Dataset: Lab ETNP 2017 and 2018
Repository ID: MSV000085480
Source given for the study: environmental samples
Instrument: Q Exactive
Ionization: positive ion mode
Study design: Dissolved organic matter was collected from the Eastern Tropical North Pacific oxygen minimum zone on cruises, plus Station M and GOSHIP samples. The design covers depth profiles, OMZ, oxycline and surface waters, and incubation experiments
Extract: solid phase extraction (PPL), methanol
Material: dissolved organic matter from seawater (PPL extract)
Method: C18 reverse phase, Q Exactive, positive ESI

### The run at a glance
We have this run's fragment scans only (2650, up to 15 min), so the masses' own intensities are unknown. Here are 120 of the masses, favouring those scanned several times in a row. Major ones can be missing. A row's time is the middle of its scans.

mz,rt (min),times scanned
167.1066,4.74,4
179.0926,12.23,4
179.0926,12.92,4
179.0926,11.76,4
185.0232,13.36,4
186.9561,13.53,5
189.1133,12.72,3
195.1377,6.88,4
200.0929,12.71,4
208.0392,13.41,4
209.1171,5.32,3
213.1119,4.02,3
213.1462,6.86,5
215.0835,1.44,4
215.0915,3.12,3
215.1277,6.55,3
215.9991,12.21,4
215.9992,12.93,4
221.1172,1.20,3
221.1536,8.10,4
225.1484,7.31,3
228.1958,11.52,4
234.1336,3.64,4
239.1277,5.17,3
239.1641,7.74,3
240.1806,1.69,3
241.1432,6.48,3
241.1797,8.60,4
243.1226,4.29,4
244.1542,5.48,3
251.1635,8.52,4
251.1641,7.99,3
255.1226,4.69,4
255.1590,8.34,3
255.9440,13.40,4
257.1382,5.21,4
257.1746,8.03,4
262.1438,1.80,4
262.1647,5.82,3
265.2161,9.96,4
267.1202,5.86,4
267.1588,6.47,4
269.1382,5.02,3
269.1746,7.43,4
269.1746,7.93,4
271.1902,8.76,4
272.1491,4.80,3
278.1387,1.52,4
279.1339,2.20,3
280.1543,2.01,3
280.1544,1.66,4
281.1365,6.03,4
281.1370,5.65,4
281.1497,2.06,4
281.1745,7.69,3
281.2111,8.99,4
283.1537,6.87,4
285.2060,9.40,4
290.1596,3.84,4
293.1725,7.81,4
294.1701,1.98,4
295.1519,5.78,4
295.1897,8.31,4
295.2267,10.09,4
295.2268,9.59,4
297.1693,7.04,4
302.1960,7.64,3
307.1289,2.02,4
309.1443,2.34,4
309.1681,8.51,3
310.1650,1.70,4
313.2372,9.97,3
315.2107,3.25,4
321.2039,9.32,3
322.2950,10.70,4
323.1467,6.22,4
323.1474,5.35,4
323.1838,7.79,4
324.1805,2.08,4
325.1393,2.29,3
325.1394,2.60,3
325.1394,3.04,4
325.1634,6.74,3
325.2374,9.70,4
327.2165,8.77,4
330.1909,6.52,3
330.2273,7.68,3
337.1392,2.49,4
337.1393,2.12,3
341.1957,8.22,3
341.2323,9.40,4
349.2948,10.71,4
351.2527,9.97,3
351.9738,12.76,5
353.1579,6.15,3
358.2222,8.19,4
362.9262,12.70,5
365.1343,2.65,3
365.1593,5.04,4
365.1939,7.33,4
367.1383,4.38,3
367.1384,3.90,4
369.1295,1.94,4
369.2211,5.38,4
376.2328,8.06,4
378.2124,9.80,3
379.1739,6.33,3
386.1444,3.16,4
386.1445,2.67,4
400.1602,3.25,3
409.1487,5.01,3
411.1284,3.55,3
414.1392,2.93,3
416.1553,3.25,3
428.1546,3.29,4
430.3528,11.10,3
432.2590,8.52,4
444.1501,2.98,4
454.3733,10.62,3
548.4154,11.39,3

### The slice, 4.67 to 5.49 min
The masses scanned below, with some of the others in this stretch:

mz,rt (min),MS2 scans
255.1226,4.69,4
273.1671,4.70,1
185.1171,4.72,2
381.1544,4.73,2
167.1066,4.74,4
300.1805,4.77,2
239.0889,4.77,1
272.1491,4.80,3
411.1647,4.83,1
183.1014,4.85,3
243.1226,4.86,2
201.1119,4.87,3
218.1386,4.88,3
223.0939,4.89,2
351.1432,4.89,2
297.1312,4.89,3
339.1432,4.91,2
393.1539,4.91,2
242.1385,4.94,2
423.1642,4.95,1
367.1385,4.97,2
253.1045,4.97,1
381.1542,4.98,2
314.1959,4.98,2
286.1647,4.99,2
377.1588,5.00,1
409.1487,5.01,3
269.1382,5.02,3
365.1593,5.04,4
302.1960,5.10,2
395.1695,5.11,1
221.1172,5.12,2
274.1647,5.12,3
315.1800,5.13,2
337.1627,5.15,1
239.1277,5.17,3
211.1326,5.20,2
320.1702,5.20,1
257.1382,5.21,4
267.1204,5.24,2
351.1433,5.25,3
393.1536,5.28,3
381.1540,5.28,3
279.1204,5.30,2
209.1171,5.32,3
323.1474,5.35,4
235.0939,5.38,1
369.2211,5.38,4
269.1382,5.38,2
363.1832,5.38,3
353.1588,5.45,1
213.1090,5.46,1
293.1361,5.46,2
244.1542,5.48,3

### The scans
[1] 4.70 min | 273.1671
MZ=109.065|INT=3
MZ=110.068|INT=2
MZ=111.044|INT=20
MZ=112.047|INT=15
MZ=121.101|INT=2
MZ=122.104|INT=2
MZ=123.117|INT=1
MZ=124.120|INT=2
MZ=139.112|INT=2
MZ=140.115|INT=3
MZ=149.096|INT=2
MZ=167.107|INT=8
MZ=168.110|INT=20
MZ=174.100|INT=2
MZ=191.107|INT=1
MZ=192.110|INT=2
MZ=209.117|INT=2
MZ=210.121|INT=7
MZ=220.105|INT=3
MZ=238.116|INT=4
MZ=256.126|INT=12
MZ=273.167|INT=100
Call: Ion formula C12H26NaO5+; adduct and structure open. Another ion of the same compound would help confirm this.

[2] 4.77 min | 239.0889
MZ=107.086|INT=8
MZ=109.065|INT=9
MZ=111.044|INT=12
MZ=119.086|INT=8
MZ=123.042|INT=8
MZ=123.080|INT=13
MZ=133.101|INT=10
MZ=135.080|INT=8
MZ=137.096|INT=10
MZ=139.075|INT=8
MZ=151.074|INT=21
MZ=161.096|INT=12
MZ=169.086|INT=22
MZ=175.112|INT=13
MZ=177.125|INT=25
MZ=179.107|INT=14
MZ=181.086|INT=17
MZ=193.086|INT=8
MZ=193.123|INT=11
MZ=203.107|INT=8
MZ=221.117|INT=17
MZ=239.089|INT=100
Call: C10H16NaO5+; most likely C10H16O5 as [M+Na]+. No structure assigned. A better scan would help confirm this.
Assigned peaks: 107.086: C8H11+ | 109.065: C7H9O+ | 111.044: C6H7O2+ | 119.086: C9H11+ | 123.042: C5H8NaO2+ | 135.080: C9H11O+ | 139.075: C8H11O2+ | 151.074: C7H12NaO2+ | 169.086: C9H13O3+ | 181.086: C10H13O3+ | 239.089: precursor

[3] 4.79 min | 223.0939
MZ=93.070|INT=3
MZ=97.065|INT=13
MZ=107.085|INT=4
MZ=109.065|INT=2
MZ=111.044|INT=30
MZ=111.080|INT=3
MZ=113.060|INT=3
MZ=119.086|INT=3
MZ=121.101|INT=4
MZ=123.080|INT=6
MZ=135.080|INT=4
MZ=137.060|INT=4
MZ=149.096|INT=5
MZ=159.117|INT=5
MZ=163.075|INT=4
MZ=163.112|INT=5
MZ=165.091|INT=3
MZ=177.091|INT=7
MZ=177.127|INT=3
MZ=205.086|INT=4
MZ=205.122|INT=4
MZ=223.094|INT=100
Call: C10H16NaO4+; most likely C10H16O4 as [M+Na]+. No structure assigned.
Assigned peaks: 93.070: C7H9+ | 97.065: C6H9O+ | 107.085: C8H11+ | 109.065: C7H9O+ | 111.044: C6H7O2+ | 111.080: C7H11O+ | 113.060: C6H9O2+ | 119.086: C9H11+ | 135.080: C9H11O+ | 137.060: C8H9O2+ | 149.096: C10H13O+ | 163.075: C10H11O2+ | 165.091: C10H13O2+ | 223.094: precursor

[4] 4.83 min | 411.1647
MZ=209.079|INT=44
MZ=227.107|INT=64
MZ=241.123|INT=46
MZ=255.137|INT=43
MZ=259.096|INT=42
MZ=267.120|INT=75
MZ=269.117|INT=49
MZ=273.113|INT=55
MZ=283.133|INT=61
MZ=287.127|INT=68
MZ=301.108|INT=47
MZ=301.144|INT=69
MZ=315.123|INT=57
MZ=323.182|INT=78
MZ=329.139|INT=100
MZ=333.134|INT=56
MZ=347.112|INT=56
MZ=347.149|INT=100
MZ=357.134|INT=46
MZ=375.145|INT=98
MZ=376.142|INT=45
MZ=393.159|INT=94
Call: Tentatively Bruceine D, CC1=CC(=O)C(O)C2(C)C1CC1OC(=O)C(O)C3(O)C4(C)OCC13C2C(O)C4O or a related isomer (C20H26O9, [M+H]+).
Assigned peaks: 227.107: C15H15O2+ | 241.123: C16H17O2+ | 255.137: C17H19O2+ | 259.096: C15H15O4+ | 269.117: C17H17O3+ | 273.113: C16H17O4+ | 283.133: C18H19O3+ | 287.127: C17H19O4+ | 301.108: C17H17O5+ | 301.144: C18H21O4+ | 315.123: C18H19O5+ | 329.139: C19H21O5+ | 333.134: C18H21O6+ | 347.112: C18H19O7+ | 347.149: C19H23O6+ | 357.134: C20H21O6+ | 375.145: C20H23O7+

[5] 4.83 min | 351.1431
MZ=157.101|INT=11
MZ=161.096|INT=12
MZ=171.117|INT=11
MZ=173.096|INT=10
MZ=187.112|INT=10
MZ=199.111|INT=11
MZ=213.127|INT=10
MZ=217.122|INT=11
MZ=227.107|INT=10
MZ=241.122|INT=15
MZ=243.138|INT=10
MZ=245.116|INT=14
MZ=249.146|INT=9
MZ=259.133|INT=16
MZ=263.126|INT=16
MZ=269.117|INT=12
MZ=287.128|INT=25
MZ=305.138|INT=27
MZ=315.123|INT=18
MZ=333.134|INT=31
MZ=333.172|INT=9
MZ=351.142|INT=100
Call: C18H23O7+; most likely C18H22O7 as [M+H]+. No structure assigned.
Assigned peaks: 157.101: C12H13+ | 161.096: C11H13O+ | 171.117: C13H15+ | 173.096: C12H13O+ | 187.112: C13H15O+ | 199.111: C14H15O+ | 213.127: C15H17O+ | 217.122: C14H17O2+ | 227.107: C15H15O2+ | 241.122: C16H17O2+ | 243.138: C16H19O2+ | 245.116: C15H17O3+ | 259.133: C16H19O3+ | 269.117: C17H17O3+ | 287.128: C17H19O4+ | 305.138: C17H21O5+ | 315.123: C18H19O5+ | 351.142: precursor

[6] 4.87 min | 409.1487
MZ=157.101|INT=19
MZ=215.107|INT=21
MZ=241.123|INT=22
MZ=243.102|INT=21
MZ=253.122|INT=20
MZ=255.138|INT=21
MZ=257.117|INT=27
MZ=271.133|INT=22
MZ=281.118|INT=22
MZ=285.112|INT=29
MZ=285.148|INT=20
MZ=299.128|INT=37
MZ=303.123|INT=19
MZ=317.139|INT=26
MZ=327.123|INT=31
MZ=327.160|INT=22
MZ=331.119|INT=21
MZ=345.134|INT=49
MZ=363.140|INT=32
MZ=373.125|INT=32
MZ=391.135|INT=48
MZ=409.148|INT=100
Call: Tentatively Eurycomanone, C=C1C(O)C2(O)OCC34C(CC5C(C)=CC(=O)C(O)C5(C)C23)OC(=O)C(O)C14O or a related isomer (C20H24O9, [M+H]+).
Assigned peaks: 157.101: C12H13+ | 215.107: C14H15O2+ | 241.123: C16H17O2+ | 243.102: C15H15O3+ | 253.122: C17H17O2+ | 255.138: C17H19O2+ | 257.117: C16H17O3+ | 271.133: C17H19O3+ | 281.118: C18H17O3+ | 285.112: C17H17O4+ | 285.148: C18H21O3+ | 299.128: C18H19O4+ | 303.123: C17H19O5+ | 327.123: C19H19O5+ | 345.134: C19H21O6+ | 409.148: precursor
Ranked candidates for C20H24O9 [M+H]+: Eurycomanone, C=C1C(O)C2(O)OCC34C(CC5C(C)=CC(=O)C(O)C5(C)C23)OC(=O)C(O)C14O, p=0.16 | CC1C(=O)OC2C(O)C34C5CC(C(C)(C)C)C36CC(=O)OC6OC4(C(=O)O5)C12O, p=0.07 | CC1=CC(=O)C(O)C2(C)C1CC1OC(=O)C(O)C3(O)C(C)C4(O)C(=O)OCC13C42, p=0.04 | not listed, p=0.73

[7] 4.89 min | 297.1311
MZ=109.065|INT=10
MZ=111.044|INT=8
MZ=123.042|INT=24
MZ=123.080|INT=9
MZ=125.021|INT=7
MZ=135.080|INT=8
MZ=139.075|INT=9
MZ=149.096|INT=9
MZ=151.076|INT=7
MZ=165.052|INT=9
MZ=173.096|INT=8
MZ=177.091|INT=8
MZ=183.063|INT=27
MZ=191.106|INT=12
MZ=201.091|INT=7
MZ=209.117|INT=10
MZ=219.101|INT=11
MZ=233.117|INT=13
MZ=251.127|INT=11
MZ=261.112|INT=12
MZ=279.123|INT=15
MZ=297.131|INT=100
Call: Ion formula probably C13H22NaO6+. Another ion of the same compound would help confirm this.
Assigned peaks: 109.065: C7H9O+ | 111.044: C6H7O2+ | 123.042: C5H8NaO2+ | 125.021: C4H6NaO3+ | 135.080: C9H11O+ | 139.075: C8H11O2+ | 149.096: C10H13O+ | 151.076: C9H11O2+ | 165.052: C7H10NaO3+ | 173.096: C12H13O+ | 177.091: C11H13O2+ | 183.063: C7H12NaO4+ | 191.106: C12H15O2+ | 201.091: C13H13O2+ | 209.117: C12H17O3+ | 219.101: C13H15O3+ | 297.131: precursor

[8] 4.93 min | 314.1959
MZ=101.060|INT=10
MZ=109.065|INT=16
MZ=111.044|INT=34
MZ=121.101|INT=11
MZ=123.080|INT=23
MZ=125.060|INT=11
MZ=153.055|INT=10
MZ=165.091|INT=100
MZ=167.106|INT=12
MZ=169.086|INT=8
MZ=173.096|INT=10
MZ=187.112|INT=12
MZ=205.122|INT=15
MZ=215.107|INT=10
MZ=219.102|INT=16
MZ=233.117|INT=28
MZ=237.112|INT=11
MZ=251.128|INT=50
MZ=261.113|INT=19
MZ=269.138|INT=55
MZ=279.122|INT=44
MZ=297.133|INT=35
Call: C16H28NO5+; most likely C16H24O5 as [M+NH4]+. No structure assigned.
Assigned peaks: 101.060: C5H9O2+ | 109.065: C7H9O+ | 111.044: C6H7O2+ | 125.060: C7H9O2+ | 153.055: C8H9O3+ | 165.091: C10H13O2+ | 167.106: C10H15O2+ | 169.086: C9H13O3+ | 187.112: C13H15O+ | 205.122: C13H17O2+ | 215.107: C14H15O2+ | 219.102: C13H15O3+ | 233.117: C14H17O3+ | 237.112: C13H17O4+ | 251.128: C14H19O4+ | 269.138: C14H21O5+

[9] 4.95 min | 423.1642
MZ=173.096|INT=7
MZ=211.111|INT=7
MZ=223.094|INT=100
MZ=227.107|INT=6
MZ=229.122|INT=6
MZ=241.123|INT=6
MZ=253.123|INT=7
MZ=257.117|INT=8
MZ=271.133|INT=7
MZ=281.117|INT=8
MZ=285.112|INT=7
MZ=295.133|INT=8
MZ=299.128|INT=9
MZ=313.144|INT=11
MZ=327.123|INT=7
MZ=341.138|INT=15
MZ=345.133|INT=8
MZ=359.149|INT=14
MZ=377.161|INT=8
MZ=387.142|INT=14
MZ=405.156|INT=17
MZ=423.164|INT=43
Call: Ion formula probably C21H27O9+. A better scan would help confirm this.

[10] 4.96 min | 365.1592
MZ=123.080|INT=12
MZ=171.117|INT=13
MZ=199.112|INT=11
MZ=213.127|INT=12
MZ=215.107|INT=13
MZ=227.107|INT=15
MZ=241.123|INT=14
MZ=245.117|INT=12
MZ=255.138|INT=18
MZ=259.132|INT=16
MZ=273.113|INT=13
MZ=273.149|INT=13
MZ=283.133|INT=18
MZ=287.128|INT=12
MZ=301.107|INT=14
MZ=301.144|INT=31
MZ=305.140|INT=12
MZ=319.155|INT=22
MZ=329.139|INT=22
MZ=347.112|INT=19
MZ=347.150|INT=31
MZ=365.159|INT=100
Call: C19H25O7+; most likely C19H24O7 as [M+H]+. No structure assigned.
Assigned peaks: 171.117: C13H15+ | 199.112: C14H15O+ | 213.127: C15H17O+ | 215.107: C14H15O2+ | 227.107: C15H15O2+ | 241.123: C16H17O2+ | 245.117: C15H17O3+ | 255.138: C17H19O2+ | 259.132: C16H19O3+ | 273.113: C16H17O4+ | 273.149: C17H21O3+ | 283.133: C18H19O3+ | 287.128: C17H19O4+ | 301.107: C17H17O5+ | 301.144: C18H21O4+ | 319.155: C18H23O5+ | 329.139: C19H21O5+ | 365.159: precursor

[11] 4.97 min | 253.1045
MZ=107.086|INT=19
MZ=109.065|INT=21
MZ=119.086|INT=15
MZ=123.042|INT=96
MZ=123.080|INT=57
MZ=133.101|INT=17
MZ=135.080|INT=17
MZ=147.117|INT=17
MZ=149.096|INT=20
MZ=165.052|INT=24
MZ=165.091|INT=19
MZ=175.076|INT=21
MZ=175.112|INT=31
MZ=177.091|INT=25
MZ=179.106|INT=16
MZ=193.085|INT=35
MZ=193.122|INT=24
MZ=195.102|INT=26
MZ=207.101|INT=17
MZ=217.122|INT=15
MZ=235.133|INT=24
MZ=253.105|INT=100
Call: C11H18NaO5+; most likely C11H18O5 as [M+Na]+. No structure assigned.
Assigned peaks: 107.086: C8H11+ | 109.065: C7H9O+ | 119.086: C9H11+ | 123.042: C5H8NaO2+ | 135.080: C9H11O+ | 149.096: C10H13O+ | 165.052: C7H10NaO3+ | 165.091: C10H13O2+ | 175.076: C11H11O2+ | 177.091: C11H13O2+ | 179.106: C11H15O2+ | 193.085: C11H13O3+ | 195.102: C11H15O3+ | 253.105: precursor

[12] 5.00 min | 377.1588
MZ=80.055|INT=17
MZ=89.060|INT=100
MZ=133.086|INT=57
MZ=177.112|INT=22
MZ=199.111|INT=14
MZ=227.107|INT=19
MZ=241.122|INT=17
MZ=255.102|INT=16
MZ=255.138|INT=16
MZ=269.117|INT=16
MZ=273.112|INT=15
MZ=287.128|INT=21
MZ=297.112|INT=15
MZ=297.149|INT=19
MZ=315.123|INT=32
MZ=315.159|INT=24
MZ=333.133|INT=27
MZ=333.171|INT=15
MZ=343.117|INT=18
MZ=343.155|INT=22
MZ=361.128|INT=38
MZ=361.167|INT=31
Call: C20H25O7+; most likely C20H24O7 as [M+H]+. No structure assigned.
Assigned peaks: 89.060: C4H9O2+ | 177.112: C8H17O4+ | 199.111: C14H15O+ | 227.107: C15H15O2+ | 241.122: C16H17O2+ | 255.102: C16H15O3+ | 255.138: C17H19O2+ | 269.117: C17H17O3+ | 273.112: C16H17O4+ | 287.128: C17H19O4+ | 297.112: C18H17O4+ | 297.149: C19H21O3+ | 315.123: C18H19O5+ | 315.159: C19H23O4+ | 333.133: C18H21O6+ | 333.171: C19H25O5+ | 343.117: C19H19O6+ | 361.128: C19H21O7+

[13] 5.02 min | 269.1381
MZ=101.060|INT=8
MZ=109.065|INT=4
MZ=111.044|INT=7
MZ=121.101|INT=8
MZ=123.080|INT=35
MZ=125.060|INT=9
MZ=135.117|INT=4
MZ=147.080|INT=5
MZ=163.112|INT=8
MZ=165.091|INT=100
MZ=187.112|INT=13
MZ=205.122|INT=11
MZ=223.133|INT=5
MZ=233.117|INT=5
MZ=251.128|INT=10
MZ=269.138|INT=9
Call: Ion formula C14H21O5+; adduct and structure open. A better scan would help confirm this.
Assigned peaks: 101.060: C5H9O2+ | 109.065: C7H9O+ | 111.044: C6H7O2+ | 125.060: C7H9O2+ | 135.117: C10H15+ | 147.080: C10H11O+ | 163.112: C11H15O+ | 165.091: C10H13O2+ | 187.112: C13H15O+ | 205.122: C13H17O2+ | 223.133: C13H19O3+ | 233.117: C14H17O3+ | 251.128: C14H19O4+ | 269.138: precursor

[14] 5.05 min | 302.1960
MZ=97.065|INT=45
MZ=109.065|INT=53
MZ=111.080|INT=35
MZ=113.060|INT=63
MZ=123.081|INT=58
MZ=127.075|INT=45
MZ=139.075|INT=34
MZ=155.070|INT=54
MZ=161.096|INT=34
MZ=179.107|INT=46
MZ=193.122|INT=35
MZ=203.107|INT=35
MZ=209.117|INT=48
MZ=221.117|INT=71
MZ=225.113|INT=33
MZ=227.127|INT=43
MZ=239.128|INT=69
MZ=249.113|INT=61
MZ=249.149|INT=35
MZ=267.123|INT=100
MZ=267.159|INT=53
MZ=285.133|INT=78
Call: C15H28NO5+; most likely C15H24O5 as [M+NH4]+. No structure assigned.
Assigned peaks: 97.065: C6H9O+ | 109.065: C7H9O+ | 111.080: C7H11O+ | 113.060: C6H9O2+ | 127.075: C7H11O2+ | 139.075: C8H11O2+ | 155.070: C8H11O3+ | 161.096: C11H13O+ | 193.122: C12H17O2+ | 203.107: C13H15O2+ | 209.117: C12H17O3+ | 221.117: C13H17O3+ | 225.113: C12H17O4+ | 227.127: C12H19O4+ | 239.128: C13H19O4+ | 249.149: C15H21O3+ | 267.159: C15H23O4+

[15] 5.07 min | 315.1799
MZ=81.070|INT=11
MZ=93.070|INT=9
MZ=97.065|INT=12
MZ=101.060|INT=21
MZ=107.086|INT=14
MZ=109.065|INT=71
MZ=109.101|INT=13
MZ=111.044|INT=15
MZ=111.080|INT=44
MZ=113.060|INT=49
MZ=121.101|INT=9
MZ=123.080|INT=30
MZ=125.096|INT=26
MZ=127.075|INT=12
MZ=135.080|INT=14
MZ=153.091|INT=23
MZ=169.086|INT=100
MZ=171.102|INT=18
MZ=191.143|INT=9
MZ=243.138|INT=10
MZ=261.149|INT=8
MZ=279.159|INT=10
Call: Ion formula C16H27O6+; adduct and structure open.
Assigned peaks: 81.070: C6H9+ | 93.070: C7H9+ | 97.065: C6H9O+ | 101.060: C5H9O2+ | 107.086: C8H11+ | 109.065: C7H9O+ | 109.101: C8H13+ | 111.044: C6H7O2+ | 111.080: C7H11O+ | 113.060: C6H9O2+ | 125.096: C8H13O+ | 127.075: C7H11O2+ | 135.080: C9H11O+ | 153.091: C9H13O2+ | 169.086: C9H13O3+ | 171.102: C9H15O3+ | 191.143: C13H19O+ | 243.138: C16H19O2+ | 261.149: C16H21O3+ | 279.159: C16H23O4+

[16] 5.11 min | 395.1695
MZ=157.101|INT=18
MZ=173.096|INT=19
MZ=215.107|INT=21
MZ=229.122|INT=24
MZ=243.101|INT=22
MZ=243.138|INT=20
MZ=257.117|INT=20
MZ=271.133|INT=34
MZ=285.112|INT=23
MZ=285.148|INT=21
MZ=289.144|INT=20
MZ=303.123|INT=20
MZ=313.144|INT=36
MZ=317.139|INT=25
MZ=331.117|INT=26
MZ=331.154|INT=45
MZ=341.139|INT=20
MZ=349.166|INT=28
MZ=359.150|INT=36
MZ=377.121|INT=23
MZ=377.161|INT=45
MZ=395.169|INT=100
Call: C20H27O8+; most likely C20H26O8 as [M+H]+. No structure assigned.
Assigned peaks: 157.101: C12H13+ | 173.096: C12H13O+ | 215.107: C14H15O2+ | 229.122: C15H17O2+ | 243.101: C15H15O3+ | 243.138: C16H19O2+ | 257.117: C16H17O3+ | 271.133: C17H19O3+ | 285.112: C17H17O4+ | 285.148: C18H21O3+ | 289.144: C17H21O4+ | 303.123: C17H19O5+ | 313.144: C19H21O4+ | 317.139: C18H21O5+ | 331.117: C18H19O6+ | 331.154: C19H23O5+ | 341.139: C20H21O5+ | 349.166: C19H25O6+ | 359.150: C20H23O6+ | 395.169: precursor

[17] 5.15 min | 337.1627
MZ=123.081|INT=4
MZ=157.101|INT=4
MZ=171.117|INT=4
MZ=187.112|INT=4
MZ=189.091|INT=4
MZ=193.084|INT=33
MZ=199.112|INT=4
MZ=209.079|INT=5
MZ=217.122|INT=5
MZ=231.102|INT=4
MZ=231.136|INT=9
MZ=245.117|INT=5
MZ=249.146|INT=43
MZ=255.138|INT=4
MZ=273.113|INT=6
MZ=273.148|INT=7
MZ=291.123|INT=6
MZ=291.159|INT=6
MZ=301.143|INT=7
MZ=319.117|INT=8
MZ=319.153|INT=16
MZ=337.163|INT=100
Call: Neutral losses: H2O to 319.153. Low-mass fragments fit 171.117 C13H15+, 157.101 C12H13+.

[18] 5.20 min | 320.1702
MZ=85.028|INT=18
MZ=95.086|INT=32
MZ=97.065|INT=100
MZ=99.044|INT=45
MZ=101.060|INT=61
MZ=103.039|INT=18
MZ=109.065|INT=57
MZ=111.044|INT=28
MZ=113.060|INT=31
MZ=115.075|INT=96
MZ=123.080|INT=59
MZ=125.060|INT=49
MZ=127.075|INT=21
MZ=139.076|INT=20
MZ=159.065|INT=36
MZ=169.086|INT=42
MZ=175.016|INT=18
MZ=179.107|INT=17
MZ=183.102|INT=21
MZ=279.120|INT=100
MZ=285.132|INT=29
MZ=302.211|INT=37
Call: C14H26NO7+; most likely C14H22O7 as [M+NH4]+. No structure assigned.
Assigned peaks: 85.028: C4H5O2+ | 95.086: C7H11+ | 97.065: C6H9O+ | 99.044: C5H7O2+ | 101.060: C5H9O2+ | 103.039: C4H7O3+ | 109.065: C7H9O+ | 111.044: C6H7O2+ | 113.060: C6H9O2+ | 115.075: C6H11O2+ | 125.060: C7H9O2+ | 127.075: C7H11O2+ | 139.076: C8H11O2+ | 159.065: C7H11O4+ | 169.086: C9H13O3+ | 179.107: C11H15O2+ | 183.102: C10H15O3+ | 285.132: C14H21O6+

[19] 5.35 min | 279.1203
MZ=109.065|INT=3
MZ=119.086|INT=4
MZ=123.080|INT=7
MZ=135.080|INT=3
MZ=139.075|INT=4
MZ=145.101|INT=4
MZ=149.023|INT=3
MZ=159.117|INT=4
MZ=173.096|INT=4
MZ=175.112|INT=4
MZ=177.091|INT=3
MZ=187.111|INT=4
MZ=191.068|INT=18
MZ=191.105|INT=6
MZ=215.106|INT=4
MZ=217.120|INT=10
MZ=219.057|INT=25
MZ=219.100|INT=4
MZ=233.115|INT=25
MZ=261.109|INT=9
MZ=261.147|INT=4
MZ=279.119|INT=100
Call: Ion formula C13H20NaO5+; adduct and structure open. Another ion of the same compound would help confirm this.
Assigned peaks: 109.065: C7H9O+ | 119.086: C9H11+ | 135.080: C9H11O+ | 139.075: C8H11O2+ | 145.101: C11H13+ | 149.023: C8H5O3+ | 159.117: C12H15+ | 173.096: C12H13O+ | 175.112: C12H15O+ | 177.091: C11H13O2+ | 187.111: C13H15O+ | 191.068: C9H12NaO3+ | 217.120: C12H18NaO2+ | 233.115: C12H18NaO3+ | 261.109: C13H18NaO4+ | 279.119: precursor

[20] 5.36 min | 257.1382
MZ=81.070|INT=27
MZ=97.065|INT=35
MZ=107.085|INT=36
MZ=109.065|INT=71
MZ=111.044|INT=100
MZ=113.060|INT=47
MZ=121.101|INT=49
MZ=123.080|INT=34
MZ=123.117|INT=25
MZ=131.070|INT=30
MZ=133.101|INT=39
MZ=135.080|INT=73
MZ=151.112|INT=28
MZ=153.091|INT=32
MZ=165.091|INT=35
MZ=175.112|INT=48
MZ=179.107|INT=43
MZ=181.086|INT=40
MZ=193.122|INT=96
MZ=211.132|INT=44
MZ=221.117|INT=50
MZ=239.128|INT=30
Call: C13H21O5+; most likely C13H20O5 as [M+H]+. No structure assigned.
Assigned peaks: 81.070: C6H9+ | 97.065: C6H9O+ | 107.085: C8H11+ | 109.065: C7H9O+ | 111.044: C6H7O2+ | 113.060: C6H9O2+ | 131.070: C6H11O3+ | 135.080: C9H11O+ | 151.112: C10H15O+ | 153.091: C9H13O2+ | 165.091: C10H13O2+ | 175.112: C12H15O+ | 179.107: C11H15O2+ | 181.086: C10H13O3+ | 193.122: C12H17O2+ | 211.132: C12H19O3+ | 221.117: C13H17O3+ | 239.128: C13H19O4+
Ranked candidates for C13H20O5 [M+H]+: CC1CC(C)(C2OC(=O)C(C)C(O)C2C)OC1=O, p=0.10 | not listed, p=0.90

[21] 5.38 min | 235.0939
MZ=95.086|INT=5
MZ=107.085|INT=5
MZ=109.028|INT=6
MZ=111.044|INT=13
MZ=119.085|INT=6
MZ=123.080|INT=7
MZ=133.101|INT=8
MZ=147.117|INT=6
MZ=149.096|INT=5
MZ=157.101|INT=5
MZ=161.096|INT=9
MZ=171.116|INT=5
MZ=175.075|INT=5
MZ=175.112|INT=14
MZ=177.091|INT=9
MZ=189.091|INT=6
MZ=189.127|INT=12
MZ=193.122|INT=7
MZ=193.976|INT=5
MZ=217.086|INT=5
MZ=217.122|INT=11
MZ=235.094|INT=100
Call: Ion formula C11H16NaO4+; adduct and structure open. Another ion of the same compound would help confirm this.
Assigned peaks: 95.086: C7H11+ | 107.085: C8H11+ | 109.028: C6H5O2+ | 111.044: C6H7O2+ | 119.085: C9H11+ | 149.096: C10H13O+ | 161.096: C11H13O+ | 175.075: C11H11O2+ | 177.091: C11H13O2+ | 235.094: precursor

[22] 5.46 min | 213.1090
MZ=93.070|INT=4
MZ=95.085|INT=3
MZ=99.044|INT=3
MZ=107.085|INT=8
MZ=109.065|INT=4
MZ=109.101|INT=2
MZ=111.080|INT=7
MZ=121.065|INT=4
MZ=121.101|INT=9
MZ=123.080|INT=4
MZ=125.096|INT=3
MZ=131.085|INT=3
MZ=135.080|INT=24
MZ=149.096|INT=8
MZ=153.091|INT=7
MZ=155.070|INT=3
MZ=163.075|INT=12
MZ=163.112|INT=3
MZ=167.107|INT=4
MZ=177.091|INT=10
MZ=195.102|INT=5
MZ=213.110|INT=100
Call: Ion formula probably C9H18NaO4+.
Assigned peaks: 93.070: C7H9+ | 95.085: C7H11+ | 99.044: C5H7O2+ | 107.085: C8H11+ | 109.065: C7H9O+ | 109.101: C8H13+ | 111.080: C7H11O+ | 121.065: C8H9O+ | 125.096: C8H13O+ | 135.080: C9H11O+ | 153.091: C9H13O2+ | 213.110: precursor

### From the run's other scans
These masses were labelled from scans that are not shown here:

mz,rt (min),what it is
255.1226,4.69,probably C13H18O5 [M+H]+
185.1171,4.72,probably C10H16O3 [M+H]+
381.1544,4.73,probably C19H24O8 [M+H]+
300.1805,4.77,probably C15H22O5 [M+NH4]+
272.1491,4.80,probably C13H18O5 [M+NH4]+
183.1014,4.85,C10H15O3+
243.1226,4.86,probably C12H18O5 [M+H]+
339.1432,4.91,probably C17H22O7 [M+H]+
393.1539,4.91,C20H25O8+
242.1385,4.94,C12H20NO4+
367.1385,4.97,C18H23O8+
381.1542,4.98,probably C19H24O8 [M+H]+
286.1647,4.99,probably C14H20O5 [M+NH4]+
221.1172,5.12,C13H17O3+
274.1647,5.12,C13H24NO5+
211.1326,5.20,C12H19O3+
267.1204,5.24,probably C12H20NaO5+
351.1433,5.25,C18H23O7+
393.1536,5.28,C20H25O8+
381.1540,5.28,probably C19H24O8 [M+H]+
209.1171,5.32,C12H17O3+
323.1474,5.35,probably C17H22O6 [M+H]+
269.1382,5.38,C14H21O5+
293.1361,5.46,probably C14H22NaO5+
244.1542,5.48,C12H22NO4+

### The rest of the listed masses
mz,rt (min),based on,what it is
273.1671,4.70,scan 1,probably C12H26NaO5+
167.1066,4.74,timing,probably [M+H-H2O]+ of the molecule that gives 185.1171 (C10H16O3)
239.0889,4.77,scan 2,probably C10H16O5 [M+Na]+
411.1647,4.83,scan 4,"tentatively Bruceine D or an isomer, C20H26O9 [M+H]+"
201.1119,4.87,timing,probably [M+H]+ of the molecule that gives 223.0939 (C10H16O4)
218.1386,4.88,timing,probably [M+NH4]+ of the molecule that gives 223.0939 (C10H16O4)
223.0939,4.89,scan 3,probably C10H16O4 [M+Na]+
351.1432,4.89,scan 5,probably C18H22O7 [M+H]+
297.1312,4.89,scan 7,tentatively C13H22NaO6+
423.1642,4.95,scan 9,tentatively C21H27O9+
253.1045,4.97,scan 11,probably C11H18O5 [M+Na]+
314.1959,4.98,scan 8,probably C16H24O5 [M+NH4]+
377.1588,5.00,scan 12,probably C20H24O7 [M+H]+
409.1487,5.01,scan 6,"tentatively Eurycomanone or an isomer, C20H24O9 [M+H]+"
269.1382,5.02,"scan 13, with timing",probably [M+H]+ of the molecule that gives 286.1647 (C14H20O5)
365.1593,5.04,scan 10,probably C19H24O7 [M+H]+
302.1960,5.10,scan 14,probably C15H24O5 [M+NH4]+
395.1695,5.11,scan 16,probably C20H26O8 [M+H]+
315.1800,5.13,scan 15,C16H27O6+
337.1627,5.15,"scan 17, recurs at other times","unknown (perhaps background, or a peak's tail)"
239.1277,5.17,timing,probably [M+H-H2O]+ of the molecule that gives 257.1382 (C13H20O5)
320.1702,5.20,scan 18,probably C14H22O7 [M+NH4]+
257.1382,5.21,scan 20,probably C13H20O5 [M+H]+
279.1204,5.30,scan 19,probably C13H20NaO5+
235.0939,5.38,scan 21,probably C11H16NaO4+
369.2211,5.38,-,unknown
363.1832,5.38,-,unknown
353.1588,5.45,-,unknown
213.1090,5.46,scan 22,tentatively C9H18NaO4+

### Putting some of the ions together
- At 4.72 min, 2 masses probably come from one molecule, C10H16O3: 185.1171 [M+H]+ and 167.1066 [M+H-H2O]+.
- At 4.89 min, 3 masses probably come from one molecule, C10H16O4: 223.0939 [M+Na]+, 201.1119 [M+H]+ and 218.1386 [M+NH4]+.
- At 4.99 min, 2 masses probably come from one molecule, C14H20O5: 286.1647 [M+NH4]+ and 269.1382 [M+H]+.
- At 5.21 min, 2 masses probably come from one molecule, C13H20O5: 257.1382 [M+H]+ and 239.1277 [M+H-H2O]+.